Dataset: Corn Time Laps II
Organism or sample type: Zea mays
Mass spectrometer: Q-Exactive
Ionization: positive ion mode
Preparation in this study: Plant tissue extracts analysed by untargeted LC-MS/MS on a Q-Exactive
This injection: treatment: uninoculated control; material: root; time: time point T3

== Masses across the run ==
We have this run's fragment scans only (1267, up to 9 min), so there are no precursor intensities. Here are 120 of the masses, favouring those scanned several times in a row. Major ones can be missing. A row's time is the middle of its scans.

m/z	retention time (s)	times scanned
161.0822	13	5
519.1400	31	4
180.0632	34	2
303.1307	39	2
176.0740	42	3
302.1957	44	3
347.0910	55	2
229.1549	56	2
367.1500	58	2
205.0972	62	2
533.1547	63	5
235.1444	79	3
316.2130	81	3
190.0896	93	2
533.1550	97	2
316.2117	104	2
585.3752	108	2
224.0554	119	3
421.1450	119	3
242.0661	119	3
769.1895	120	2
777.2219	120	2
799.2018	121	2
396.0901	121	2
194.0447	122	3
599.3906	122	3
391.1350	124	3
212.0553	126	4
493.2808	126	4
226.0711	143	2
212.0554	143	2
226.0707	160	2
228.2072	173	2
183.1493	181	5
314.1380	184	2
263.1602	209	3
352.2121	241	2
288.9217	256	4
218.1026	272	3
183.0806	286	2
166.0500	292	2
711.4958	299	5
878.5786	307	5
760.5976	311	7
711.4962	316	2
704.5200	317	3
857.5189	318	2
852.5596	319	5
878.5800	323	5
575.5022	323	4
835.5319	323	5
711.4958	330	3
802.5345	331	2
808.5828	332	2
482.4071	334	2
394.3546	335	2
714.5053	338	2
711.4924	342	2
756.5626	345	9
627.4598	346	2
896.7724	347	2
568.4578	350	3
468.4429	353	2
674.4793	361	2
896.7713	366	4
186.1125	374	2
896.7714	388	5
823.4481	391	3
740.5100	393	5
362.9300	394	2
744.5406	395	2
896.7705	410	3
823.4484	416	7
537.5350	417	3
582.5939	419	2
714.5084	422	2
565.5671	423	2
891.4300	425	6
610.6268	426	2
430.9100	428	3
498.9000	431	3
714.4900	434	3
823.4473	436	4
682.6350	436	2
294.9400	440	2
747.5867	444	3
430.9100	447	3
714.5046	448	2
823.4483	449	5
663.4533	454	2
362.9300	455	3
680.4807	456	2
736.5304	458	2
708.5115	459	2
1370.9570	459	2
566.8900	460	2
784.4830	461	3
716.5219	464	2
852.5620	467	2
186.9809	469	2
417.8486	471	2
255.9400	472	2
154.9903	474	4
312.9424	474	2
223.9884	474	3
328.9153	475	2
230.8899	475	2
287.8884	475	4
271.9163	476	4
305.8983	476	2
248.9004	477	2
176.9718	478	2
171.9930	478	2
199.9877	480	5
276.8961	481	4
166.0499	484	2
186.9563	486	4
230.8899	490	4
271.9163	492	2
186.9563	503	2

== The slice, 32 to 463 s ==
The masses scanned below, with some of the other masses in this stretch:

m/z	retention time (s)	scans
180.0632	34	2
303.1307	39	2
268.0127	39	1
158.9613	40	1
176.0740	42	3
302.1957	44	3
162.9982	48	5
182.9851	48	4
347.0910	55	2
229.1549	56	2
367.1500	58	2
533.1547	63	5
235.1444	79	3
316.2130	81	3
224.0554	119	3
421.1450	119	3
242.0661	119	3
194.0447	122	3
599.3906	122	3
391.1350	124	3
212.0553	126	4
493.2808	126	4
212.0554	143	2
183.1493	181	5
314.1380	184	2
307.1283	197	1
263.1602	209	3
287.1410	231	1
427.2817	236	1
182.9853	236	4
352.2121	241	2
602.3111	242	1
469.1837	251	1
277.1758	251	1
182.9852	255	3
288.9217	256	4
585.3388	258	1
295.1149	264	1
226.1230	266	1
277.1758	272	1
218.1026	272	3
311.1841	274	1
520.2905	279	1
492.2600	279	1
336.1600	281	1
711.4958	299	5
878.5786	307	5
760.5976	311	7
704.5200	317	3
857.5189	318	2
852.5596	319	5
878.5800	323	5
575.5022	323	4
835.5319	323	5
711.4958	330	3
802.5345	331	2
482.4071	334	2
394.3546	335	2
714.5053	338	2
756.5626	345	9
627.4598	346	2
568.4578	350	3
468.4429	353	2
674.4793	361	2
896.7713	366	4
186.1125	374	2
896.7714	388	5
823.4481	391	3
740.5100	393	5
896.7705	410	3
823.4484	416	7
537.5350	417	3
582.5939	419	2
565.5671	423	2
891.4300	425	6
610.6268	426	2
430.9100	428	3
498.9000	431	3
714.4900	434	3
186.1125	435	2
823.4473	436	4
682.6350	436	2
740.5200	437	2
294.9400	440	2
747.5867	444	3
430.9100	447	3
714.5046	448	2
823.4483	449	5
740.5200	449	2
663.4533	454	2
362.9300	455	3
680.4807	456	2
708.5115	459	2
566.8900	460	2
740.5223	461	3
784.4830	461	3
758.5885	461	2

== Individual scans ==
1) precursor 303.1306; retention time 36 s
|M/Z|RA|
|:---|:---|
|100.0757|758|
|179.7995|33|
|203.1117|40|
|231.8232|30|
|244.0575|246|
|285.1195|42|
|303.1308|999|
Tentative composition C14H20N2NaO4+. A better scan would help confirm this.
Annotated peaks: 303.1308 = precursor | 244.0575 = C11H11NNaO4+ (C3H9N lost) | 100.0757 = C5H10NO+

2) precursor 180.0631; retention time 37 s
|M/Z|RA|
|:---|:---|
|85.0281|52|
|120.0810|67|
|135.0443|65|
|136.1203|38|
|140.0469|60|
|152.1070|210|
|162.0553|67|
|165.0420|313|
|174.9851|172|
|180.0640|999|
Composition C7H11NNaO3+; not identified further. Another ion of the same compound would help confirm this.

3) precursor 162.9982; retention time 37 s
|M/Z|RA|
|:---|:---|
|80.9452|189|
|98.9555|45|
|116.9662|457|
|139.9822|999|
Reads as inorganic or metal-containing ion.

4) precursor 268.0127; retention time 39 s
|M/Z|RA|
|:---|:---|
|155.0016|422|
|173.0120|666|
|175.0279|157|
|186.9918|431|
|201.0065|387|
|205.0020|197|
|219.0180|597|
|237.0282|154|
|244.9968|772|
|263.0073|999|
Reads as metal adduct ion.

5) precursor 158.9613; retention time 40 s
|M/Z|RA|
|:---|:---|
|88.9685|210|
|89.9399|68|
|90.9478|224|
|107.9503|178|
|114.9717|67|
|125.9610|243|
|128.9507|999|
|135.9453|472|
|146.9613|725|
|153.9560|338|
Reads as salt cluster ion.

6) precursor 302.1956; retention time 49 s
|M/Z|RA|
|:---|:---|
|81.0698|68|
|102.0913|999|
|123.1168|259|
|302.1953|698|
[M+H]+ of C15H27NO5; best candidate, uncertain: CC1(C)CC(OC(=O)CCC(=O)O)CC(C)(C)N1CCO.
Ranked candidates for C15H27NO5 [M+H]+: CC1(C)CC(OC(=O)CCC(=O)O)CC(C)(C)N1CCO, p=0.65 | CC1(C)CC(O)CC(C)(C)N1CCOC(=O)CCC(=O)O, p=0.05 | CCON1C(C)(C)CC(OC(=O)CCC(=O)O)CC1(C)C, p=0.04 | CC(O)N1C(C)(C)CC(OC(=O)CCC(=O)O)CC1(C)C, p=0.03 | not listed, p=0.23
Annotated peaks: 302.1953 = precursor | 123.1168 = C9H15+ (C6H13NO5 lost) | 102.0913 = C5H12NO+ | 81.0698 = C6H9+

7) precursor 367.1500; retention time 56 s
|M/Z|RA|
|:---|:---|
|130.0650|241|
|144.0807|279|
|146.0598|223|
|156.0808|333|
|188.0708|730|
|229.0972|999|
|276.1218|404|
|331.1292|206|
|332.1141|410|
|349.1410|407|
[M+H]+ of C17H22N2O7; probably 1-beta-D-Glucopyranosyl-L-tryptophan, NC(Cc1cn(C2OC(CO)C(O)C(O)C2O)c2ccccc12)C(=O)O or a near isomer.
Annotated peaks: 349.1410 = C17H21N2O6+ (H2O lost) | 332.1141 = C17H18NO6+ (H2O + NH3 lost) | 331.1292 = C17H19N2O5+ (2 H2O lost) | 276.1218 = C15H18NO4+ (C2H5NO3 lost) | 229.0972 = C13H13N2O2+ (C4H10O5 lost) | 188.0708 = C11H10NO2+ (C6H13NO5 lost) | 156.0808 = C11H10N+ | 146.0598 = C9H8NO+ | 144.0807 = C10H10N+ | 130.0650 = C9H8N+

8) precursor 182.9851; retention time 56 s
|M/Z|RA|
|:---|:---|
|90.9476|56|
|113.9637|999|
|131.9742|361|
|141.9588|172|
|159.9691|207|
Reads as inorganic or metal-containing ion.

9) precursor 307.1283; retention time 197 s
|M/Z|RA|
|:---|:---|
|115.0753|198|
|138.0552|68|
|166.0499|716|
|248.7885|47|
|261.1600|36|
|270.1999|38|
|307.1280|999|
Tentative composition C15H19N2O5+. Another ion of the same compound would help confirm this.
Annotated peaks: 307.1280 = precursor | 166.0499 = C8H8NO3+ (C7H11NO2 lost) | 138.0552 = C7H8NO2+ (C8H11NO3 lost) | 115.0753 = C6H11O2+ (C9H8N2O3 lost)

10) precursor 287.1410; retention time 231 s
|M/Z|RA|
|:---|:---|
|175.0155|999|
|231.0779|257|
Likely formula C14H23O4P ([M+H]+, ion C14H24O4P+).
Ranked candidates for C14H23O4P [M+H]+: dibutyl phenyl phosphate, CCCCOP(=O)(OCCCC)Oc1ccccc1, p=0.48 | not listed, p=0.52
Annotated peaks: 231.0779 = C10H16O4P+ (C4H8 lost) | 175.0155 = C6H8O4P+ (C8H16 lost)

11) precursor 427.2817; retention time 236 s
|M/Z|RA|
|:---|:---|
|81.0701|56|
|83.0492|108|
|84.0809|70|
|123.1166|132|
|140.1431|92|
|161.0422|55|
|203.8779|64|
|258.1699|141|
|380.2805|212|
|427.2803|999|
Tentative composition C22H39N2O6+.
Annotated peaks: 427.2803 = precursor | 258.1699 = C13H24NO4+ (C9H15NO2 lost) | 140.1431 = C9H18N+ | 123.1166 = C9H15+ | 84.0809 = C5H10N+ | 83.0492 = C5H7O+ | 81.0701 = C6H9+

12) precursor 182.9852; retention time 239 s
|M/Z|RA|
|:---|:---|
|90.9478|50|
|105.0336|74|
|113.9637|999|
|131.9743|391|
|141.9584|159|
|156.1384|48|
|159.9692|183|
Reads as inorganic or metal-containing ion.

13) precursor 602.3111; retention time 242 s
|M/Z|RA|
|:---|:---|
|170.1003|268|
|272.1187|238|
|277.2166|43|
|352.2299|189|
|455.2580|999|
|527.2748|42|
Tentative composition C28H48N3O9S+. A better scan would help confirm this.
Annotated peaks: 455.2580 = C23H39N2O5S+ (C5H9NO4 lost) | 352.2299 = C20H34NO2S+ | 277.2166 = C18H29O2+ | 272.1187 = C18H14N3+ | 170.1003 = C9H16NS+

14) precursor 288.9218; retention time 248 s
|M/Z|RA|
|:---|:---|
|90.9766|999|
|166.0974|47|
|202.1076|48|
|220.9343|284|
Reads as inorganic or metal-containing ion.

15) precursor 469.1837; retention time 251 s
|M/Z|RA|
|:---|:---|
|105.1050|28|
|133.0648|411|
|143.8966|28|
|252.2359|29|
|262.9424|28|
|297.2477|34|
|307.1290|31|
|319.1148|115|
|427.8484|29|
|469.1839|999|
Tentative composition C24H30NaO8+.
Annotated peaks: 469.1839 = precursor | 319.1148 = C15H20NaO6+ (C9H10O2 lost) | 133.0648 = C9H9O+

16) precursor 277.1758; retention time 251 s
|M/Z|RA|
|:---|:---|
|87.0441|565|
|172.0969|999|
Likely formula C12H24N2O5 ([M+H]+, ion C12H25N2O5+).
Annotated peaks: 172.0969 = C8H14NO3+ (C4H11NO2 lost) | 87.0441 = C4H7O2+ (C8H18N2O3 lost)

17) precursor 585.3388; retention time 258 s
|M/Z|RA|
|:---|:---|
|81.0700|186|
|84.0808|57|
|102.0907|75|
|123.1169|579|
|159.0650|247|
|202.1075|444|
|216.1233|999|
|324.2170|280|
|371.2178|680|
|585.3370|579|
Tentative composition C29H49N2O10+.
Annotated peaks: 585.3370 = precursor | 371.2178 = C18H31N2O6+ | 324.2170 = C18H30NO4+ | 216.1233 = C10H18NO4+ | 202.1075 = C9H16NO4+ | 159.0650 = C7H11O4+ | 123.1169 = C9H15+ | 102.0907 = C5H12NO+ | 84.0808 = C5H10N+ | 81.0700 = C6H9+

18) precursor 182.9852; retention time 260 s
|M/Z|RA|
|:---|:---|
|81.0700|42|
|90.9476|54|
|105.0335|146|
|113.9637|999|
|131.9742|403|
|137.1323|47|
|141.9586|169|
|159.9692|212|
Reads as inorganic or metal-containing ion.

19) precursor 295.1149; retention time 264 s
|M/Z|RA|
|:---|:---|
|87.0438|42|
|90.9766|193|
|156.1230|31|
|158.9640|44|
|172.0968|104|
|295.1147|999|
Fragments with one fitting formula: 172.0968 C8H14NO3+, 87.0438 C4H7O2+. No confident formula. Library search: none.

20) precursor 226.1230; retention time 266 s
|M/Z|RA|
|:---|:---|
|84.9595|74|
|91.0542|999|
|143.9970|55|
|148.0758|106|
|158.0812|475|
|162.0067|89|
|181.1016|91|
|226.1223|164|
Tentative composition C15H16NO+.
Ranked candidates for C15H15NO [M+H]+: N-Benzyl-2-phenylacetamide, O=C(Cc1ccccc1)NCc1ccccc1, p=0.08 | N,N-dibenzylformamide, O=CN(Cc1ccccc1)Cc1ccccc1, p=0.03 | not listed, p=0.89
Annotated peaks: 226.1223 = precursor | 181.1016 = C14H13+ (CH3NO lost) | 148.0758 = C9H10NO+ (C6H6 lost) | 91.0542 = C7H7+ (C8H9NO lost)

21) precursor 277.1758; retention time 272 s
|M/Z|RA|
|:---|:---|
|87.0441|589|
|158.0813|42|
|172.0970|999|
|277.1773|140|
Tentative composition C12H25N2O5+.
Annotated peaks: 277.1773 = precursor | 172.0970 = C8H14NO3+ (C4H11NO2 lost) | 158.0813 = C7H12NO3+ (C5H13NO2 lost) | 87.0441 = C4H7O2+ (C8H18N2O3 lost)

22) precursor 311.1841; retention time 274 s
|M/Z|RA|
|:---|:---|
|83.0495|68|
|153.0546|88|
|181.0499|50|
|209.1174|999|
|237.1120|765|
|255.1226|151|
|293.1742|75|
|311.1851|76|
Likely formula C17H26O5 ([M+H]+, ion C17H27O5+).
Annotated peaks: 311.1851 = precursor | 293.1742 = C17H25O4+ (H2O lost) | 255.1226 = C13H19O5+ (C4H8 lost) | 237.1120 = C13H17O4+ (C4H10O lost) | 209.1174 = C12H17O3+ (C5H10O2 lost) | 181.0499 = C9H9O4+ (C8H18O lost) | 153.0546 = C8H9O3+ (C9H18O2 lost) | 83.0495 = C5H7O+

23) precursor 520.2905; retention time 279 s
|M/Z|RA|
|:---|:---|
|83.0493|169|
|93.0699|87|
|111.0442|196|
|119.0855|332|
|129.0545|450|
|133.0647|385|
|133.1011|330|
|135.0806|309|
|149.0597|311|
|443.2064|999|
Likely formula C28H38O8 ([M+NH4]+, ion C28H42NO8+).
Annotated peaks: 443.2064 = C25H31O7+ | 149.0597 = C9H9O2+ | 135.0806 = C9H11O+ | 133.1011 = C10H13+ | 133.0647 = C9H9O+ | 129.0545 = C6H9O3+ | 119.0855 = C9H11+ | 111.0442 = C6H7O2+ | 93.0699 = C7H9+ | 83.0493 = C5H7O+

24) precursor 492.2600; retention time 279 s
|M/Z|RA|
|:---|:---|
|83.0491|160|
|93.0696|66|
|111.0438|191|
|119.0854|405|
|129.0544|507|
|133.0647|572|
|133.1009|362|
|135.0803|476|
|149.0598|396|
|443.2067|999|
Likely formula C26H34O8 ([M+NH4]+, ion C26H38NO8+).
Annotated peaks: 443.2067 = C25H31O7+ | 149.0598 = C9H9O2+ | 135.0803 = C9H11O+ | 133.1009 = C10H13+ | 133.0647 = C9H9O+ | 129.0544 = C6H9O3+ | 119.0854 = C9H11+ | 111.0438 = C6H7O2+ | 93.0696 = C7H9+ | 83.0491 = C5H7O+

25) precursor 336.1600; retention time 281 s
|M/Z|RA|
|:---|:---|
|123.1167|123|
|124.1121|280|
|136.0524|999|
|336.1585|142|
Formula candidates: C21H22NO3+ 0.87. If C21H22NO3+: peaks explained: 124.1121 C8H14N+, 123.1167 C9H15+. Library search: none.

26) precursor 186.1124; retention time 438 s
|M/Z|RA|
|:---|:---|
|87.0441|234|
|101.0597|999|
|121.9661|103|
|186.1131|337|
Composition C9H16NO3+; not identified further.
Annotated peaks: 186.1131 = precursor | 101.0597 = C5H9O2+ (C4H7NO lost) | 87.0441 = C4H7O2+ (C5H9NO lost)

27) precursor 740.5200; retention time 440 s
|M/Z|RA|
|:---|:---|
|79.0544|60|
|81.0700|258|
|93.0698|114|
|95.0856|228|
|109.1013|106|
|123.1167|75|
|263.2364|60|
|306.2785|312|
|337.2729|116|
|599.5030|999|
Lipid: PE 36:4 (C41H74NO8P, [M+H]+).
Annotated peaks: 599.5030 = C39H67O4+ (C2H8NO4P lost) | 337.2729 = C21H37O3+ | 306.2785 = C20H36NO+ | 263.2364 = C18H31O+ | 123.1167 = C9H15+ | 109.1013 = C8H13+ | 95.0856 = C7H11+ | 93.0698 = C7H9+ | 81.0700 = C6H9+ | 79.0544 = C6H7+

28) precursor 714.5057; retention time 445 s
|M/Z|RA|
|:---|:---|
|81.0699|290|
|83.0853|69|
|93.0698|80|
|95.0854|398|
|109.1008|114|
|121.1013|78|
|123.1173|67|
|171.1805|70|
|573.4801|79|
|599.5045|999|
Composition C39H73NO8P+; not identified further. Likely class: Glycerophospholipids.
Annotated peaks: 123.1173 = C9H15+ | 121.1013 = C9H13+ | 109.1008 = C8H13+ | 95.0854 = C7H11+ | 93.0698 = C7H9+ | 83.0853 = C6H11+ | 81.0699 = C6H9+

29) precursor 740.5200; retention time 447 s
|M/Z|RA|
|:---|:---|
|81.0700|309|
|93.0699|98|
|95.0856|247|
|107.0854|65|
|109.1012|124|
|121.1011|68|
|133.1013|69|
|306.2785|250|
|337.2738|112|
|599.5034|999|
PE 36:4, C41H74NO8P, [M+H]+; phosphatidylethanolamine by its class-specific fragments.
Annotated peaks: 599.5034 = C39H67O4+ (C2H8NO4P lost) | 337.2738 = C21H37O3+ | 306.2785 = C20H36NO+ | 133.1013 = C10H13+ | 121.1011 = C9H13+ | 109.1012 = C8H13+ | 107.0854 = C8H11+ | 95.0856 = C7H11+ | 93.0699 = C7H9+ | 81.0700 = C6H9+

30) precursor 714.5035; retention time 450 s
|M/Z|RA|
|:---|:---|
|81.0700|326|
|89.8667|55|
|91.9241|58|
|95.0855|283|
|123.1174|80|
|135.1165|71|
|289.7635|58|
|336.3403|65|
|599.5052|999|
Composition C39H73NO8P+; not identified further.
Annotated peaks: 135.1165 = C10H15+ | 123.1174 = C9H15+ | 95.0855 = C7H11+ | 81.0700 = C6H9+

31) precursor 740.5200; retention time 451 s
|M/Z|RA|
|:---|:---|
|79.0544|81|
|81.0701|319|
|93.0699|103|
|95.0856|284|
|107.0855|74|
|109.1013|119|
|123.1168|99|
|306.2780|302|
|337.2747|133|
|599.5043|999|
Level 3: PE 36:4 | C41H74NO8P | [M+H]+.
Annotated peaks: 599.5043 = C39H67O4+ (C2H8NO4P lost) | 337.2747 = C21H37O3+ | 306.2780 = C20H36NO+ | 123.1168 = C9H15+ | 109.1013 = C8H13+ | 107.0855 = C8H11+ | 95.0856 = C7H11+ | 93.0699 = C7H9+ | 81.0701 = C6H9+ | 79.0544 = C6H7+

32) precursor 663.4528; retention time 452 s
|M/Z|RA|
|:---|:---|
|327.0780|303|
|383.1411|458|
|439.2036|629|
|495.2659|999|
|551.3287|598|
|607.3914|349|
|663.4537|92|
[M+H]+ of Tris(2,4-di-tert-butylphenyl)phosphate (C42H63O4P); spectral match. CC(C)(C)c1ccc(OP(=O)(Oc2ccc(C(C)(C)C)cc2C(C)(C)C)Oc2ccc(C(C)(C)C)cc2C(C)(C)C)c(C(C)(C)C)c1.
Annotated peaks: 663.4537 = precursor | 607.3914 = C38H56O4P+ (C4H8 lost) | 551.3287 = C34H48O4P+ (C8H16 lost) | 495.2659 = C30H40O4P+ (C12H24 lost) | 439.2036 = C26H32O4P+ | 383.1411 = C22H24O4P+

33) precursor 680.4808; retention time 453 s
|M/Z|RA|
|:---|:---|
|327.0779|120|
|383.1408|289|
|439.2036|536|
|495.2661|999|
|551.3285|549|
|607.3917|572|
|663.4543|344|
Comes out with scan 32, and the two masses fit one molecule, C42H63O4P, as [M+H]+ there and [M+NH4]+ here. Tris(2,4-di-tert-butylphenyl)phosphate, CC(C)(C)c1ccc(OP(=O)(Oc2ccc(C(C)(C)C)cc2C(C)(C)C)Oc2ccc(C(C)(C)C)cc2C(C)(C)C)c(C(C)(C)C)c1 or a close isomer (C42H63O4P, [M+NH4]+).
Ranked candidates for C42H63O4P [M+NH4]+: Tris(2,4-di-tert-butylphenyl)phosphate, CC(C)(C)c1ccc(OP(=O)(Oc2ccc(C(C)(C)C)cc2C(C)(C)C)Oc2ccc(C(C)(C)C)cc2C(C)(C)C)c(C(C)(C)C)c1, p=0.42 | not listed, p=0.58
Annotated peaks: 663.4543 = C42H64O4P+ (NH3 lost) | 607.3917 = C38H56O4P+ (C4H11N lost) | 551.3285 = C34H48O4P+ (C8H19N lost) | 495.2661 = C30H40O4P+ (C12H27N lost) | 439.2036 = C26H32O4P+ | 383.1408 = C22H24O4P+ | 327.0779 = C18H16O4P+

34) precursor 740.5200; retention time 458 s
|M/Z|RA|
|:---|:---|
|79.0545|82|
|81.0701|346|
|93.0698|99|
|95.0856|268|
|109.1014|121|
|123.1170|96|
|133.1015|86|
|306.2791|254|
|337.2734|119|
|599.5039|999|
Level 3: PE 36:4 | C41H74NO8P | [M+H]+. Only the total of carbons and double bonds is known.
Annotated peaks: 599.5039 = C39H67O4+ (C2H8NO4P lost) | 337.2734 = C21H37O3+ | 306.2791 = C20H36NO+ | 133.1015 = C10H13+ | 123.1170 = C9H15+ | 109.1014 = C8H13+ | 95.0856 = C7H11+ | 93.0698 = C7H9+ | 81.0701 = C6H9+ | 79.0545 = C6H7+

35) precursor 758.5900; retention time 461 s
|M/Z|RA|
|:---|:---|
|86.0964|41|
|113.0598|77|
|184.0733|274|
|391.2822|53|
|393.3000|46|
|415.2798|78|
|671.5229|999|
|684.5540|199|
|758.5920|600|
Level 3: related to DGTS 34:6, with +C2H6 (+30.0470 Da). 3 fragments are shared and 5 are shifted. Ion C46H80NO7+, neutral C46H79NO7. Treat the relationship as a lead only.
Annotated peaks: 758.5920 = precursor | 684.5540 = C43H74NO5+ (C3H6O2 lost) | 671.5229 = C42H71O6+ (C4H9NO lost) | 393.3000 = C24H41O4+ | 113.0598 = C6H9O2+

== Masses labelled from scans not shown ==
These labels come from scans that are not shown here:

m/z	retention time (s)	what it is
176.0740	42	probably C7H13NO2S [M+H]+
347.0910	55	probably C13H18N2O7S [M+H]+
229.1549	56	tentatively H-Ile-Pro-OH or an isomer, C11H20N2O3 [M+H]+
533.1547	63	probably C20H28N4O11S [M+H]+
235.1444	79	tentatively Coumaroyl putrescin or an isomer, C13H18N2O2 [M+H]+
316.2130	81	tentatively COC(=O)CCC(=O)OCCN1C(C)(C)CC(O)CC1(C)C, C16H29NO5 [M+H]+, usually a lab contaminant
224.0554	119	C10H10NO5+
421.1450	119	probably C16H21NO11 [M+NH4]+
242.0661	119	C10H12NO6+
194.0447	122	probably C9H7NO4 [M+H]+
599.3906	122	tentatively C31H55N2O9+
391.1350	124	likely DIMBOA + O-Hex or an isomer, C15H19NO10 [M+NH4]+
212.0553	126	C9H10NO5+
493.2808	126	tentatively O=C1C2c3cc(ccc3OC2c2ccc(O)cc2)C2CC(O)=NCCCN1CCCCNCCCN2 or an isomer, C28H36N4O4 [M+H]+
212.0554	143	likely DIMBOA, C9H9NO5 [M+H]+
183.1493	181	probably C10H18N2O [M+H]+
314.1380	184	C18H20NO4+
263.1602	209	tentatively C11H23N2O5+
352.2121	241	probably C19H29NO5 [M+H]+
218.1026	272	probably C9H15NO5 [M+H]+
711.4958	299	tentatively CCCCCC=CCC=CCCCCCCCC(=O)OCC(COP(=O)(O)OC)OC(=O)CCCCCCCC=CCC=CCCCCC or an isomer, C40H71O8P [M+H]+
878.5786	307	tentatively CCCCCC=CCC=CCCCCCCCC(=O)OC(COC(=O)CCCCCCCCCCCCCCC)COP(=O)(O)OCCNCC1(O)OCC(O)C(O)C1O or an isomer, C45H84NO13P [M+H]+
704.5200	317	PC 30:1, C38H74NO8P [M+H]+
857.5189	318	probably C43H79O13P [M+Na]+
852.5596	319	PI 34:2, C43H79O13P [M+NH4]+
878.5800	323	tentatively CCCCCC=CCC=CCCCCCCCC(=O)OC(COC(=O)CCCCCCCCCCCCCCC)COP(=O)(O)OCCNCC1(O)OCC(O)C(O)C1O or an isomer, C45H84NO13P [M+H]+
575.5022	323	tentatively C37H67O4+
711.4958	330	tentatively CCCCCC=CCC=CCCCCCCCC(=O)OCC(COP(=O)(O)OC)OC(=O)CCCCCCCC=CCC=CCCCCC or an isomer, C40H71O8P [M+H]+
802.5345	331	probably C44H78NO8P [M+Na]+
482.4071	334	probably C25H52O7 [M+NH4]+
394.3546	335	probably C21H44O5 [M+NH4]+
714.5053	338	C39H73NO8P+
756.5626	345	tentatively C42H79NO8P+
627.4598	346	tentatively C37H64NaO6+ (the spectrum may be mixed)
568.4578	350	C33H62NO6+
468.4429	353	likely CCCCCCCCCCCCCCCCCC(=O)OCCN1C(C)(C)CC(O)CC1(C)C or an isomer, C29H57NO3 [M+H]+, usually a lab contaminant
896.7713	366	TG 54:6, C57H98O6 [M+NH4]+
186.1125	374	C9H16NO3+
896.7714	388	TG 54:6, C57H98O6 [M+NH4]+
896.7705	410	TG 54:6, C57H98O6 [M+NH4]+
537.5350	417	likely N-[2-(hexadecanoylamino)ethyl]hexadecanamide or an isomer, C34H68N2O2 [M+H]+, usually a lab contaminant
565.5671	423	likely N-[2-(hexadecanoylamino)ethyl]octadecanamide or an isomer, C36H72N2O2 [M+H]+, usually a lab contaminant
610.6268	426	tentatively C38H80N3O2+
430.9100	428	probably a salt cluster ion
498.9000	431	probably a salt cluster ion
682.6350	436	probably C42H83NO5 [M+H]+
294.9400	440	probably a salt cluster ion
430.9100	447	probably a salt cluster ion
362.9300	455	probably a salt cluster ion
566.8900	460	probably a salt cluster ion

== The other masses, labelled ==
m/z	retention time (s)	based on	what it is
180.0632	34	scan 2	probably C7H11NNaO3+
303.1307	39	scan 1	tentatively C14H20N2NaO4+
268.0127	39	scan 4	probably a metal adduct ion
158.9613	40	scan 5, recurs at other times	probably a salt cluster ion (perhaps background, or a peak's tail)
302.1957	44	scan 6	tentatively CC1(C)CC(OC(=O)CCC(=O)O)CC(C)(C)N1CCO, C15H27NO5 [M+H]+, usually a lab contaminant
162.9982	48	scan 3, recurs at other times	probably an inorganic or metal-containing ion (perhaps background, or a peak's tail)
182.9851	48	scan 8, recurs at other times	probably an inorganic or metal-containing ion (perhaps background, or a peak's tail)
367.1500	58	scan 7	likely 1-beta-D-Glucopyranosyl-L-tryptophan or an isomer, C17H22N2O7 [M+H]+
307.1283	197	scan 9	tentatively C15H19N2O5+
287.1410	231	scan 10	probably C14H23O4P [M+H]+
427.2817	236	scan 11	tentatively C22H39N2O6+
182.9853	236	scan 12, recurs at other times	probably an inorganic or metal-containing ion (perhaps background, or a peak's tail)
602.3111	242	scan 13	tentatively C28H48N3O9S+
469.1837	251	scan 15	tentatively C24H30NaO8+
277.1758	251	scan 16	probably C12H24N2O5 [M+H]+
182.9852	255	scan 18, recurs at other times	probably an inorganic or metal-containing ion (perhaps background, or a peak's tail)
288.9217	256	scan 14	probably an inorganic or metal-containing ion
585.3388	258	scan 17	tentatively C29H49N2O10+
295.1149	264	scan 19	unknown
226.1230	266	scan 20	tentatively C15H16NO+
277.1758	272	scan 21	tentatively C12H25N2O5+
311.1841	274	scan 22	probably C17H26O5 [M+H]+
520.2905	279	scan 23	probably C28H38O8 [M+NH4]+
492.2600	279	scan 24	probably C26H34O8 [M+NH4]+
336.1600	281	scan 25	unknown
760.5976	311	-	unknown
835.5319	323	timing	probably [M+H]+ of the molecule that gives 852.5596 (PI 34:2)
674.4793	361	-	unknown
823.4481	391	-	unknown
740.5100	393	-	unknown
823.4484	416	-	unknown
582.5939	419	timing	probably [M+NH4]+ of the molecule that gives 565.5671 (likely N-[2-(hexadecanoylamino)ethyl]octadecanamide or an isomer), usually a lab contaminant
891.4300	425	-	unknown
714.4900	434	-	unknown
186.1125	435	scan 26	C9H16NO3+
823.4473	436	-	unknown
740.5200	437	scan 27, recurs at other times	PE 36:4, C41H74NO8P [M+H]+ (perhaps background, or a peak's tail)
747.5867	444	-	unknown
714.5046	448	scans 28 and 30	C39H73NO8P+
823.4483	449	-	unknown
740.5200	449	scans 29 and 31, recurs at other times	PE 36:4, C41H74NO8P [M+H]+ (perhaps background, or a peak's tail)
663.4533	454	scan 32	putatively Tris(2,4-di-tert-butylphenyl)phosphate, C42H63O4P [M+H]+, usually a lab contaminant
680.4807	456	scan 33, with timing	probably [M+NH4]+ of the molecule that gives 663.4533 (putatively Tris(2,4-di-tert-butylphenyl)phosphate), usually a lab contaminant
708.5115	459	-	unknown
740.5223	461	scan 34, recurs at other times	PE 36:4, C41H74NO8P [M+H]+ (perhaps background, or a peak's tail)
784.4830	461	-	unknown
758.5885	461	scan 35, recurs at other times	C46H80NO7+ (perhaps background, or a peak's tail)

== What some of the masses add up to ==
- At 319 s, 2 masses probably come from one molecule, PI 34:2 (C43H79O13P): 852.5596 [M+NH4]+ and 835.5319 [M+H]+.
- At 423 s, 2 masses probably come from one molecule, likely N-[2-(hexadecanoylamino)ethyl]octadecanamide or an isomer (C36H72N2O2), usually a lab contaminant: 565.5671 [M+H]+ and 582.5939 [M+NH4]+.
- At 454 s, 2 masses probably come from one molecule, putatively Tris(2,4-di-tert-butylphenyl)phosphate (C42H63O4P), usually a lab contaminant: 663.4533 [M+H]+ and 680.4807 [M+NH4]+.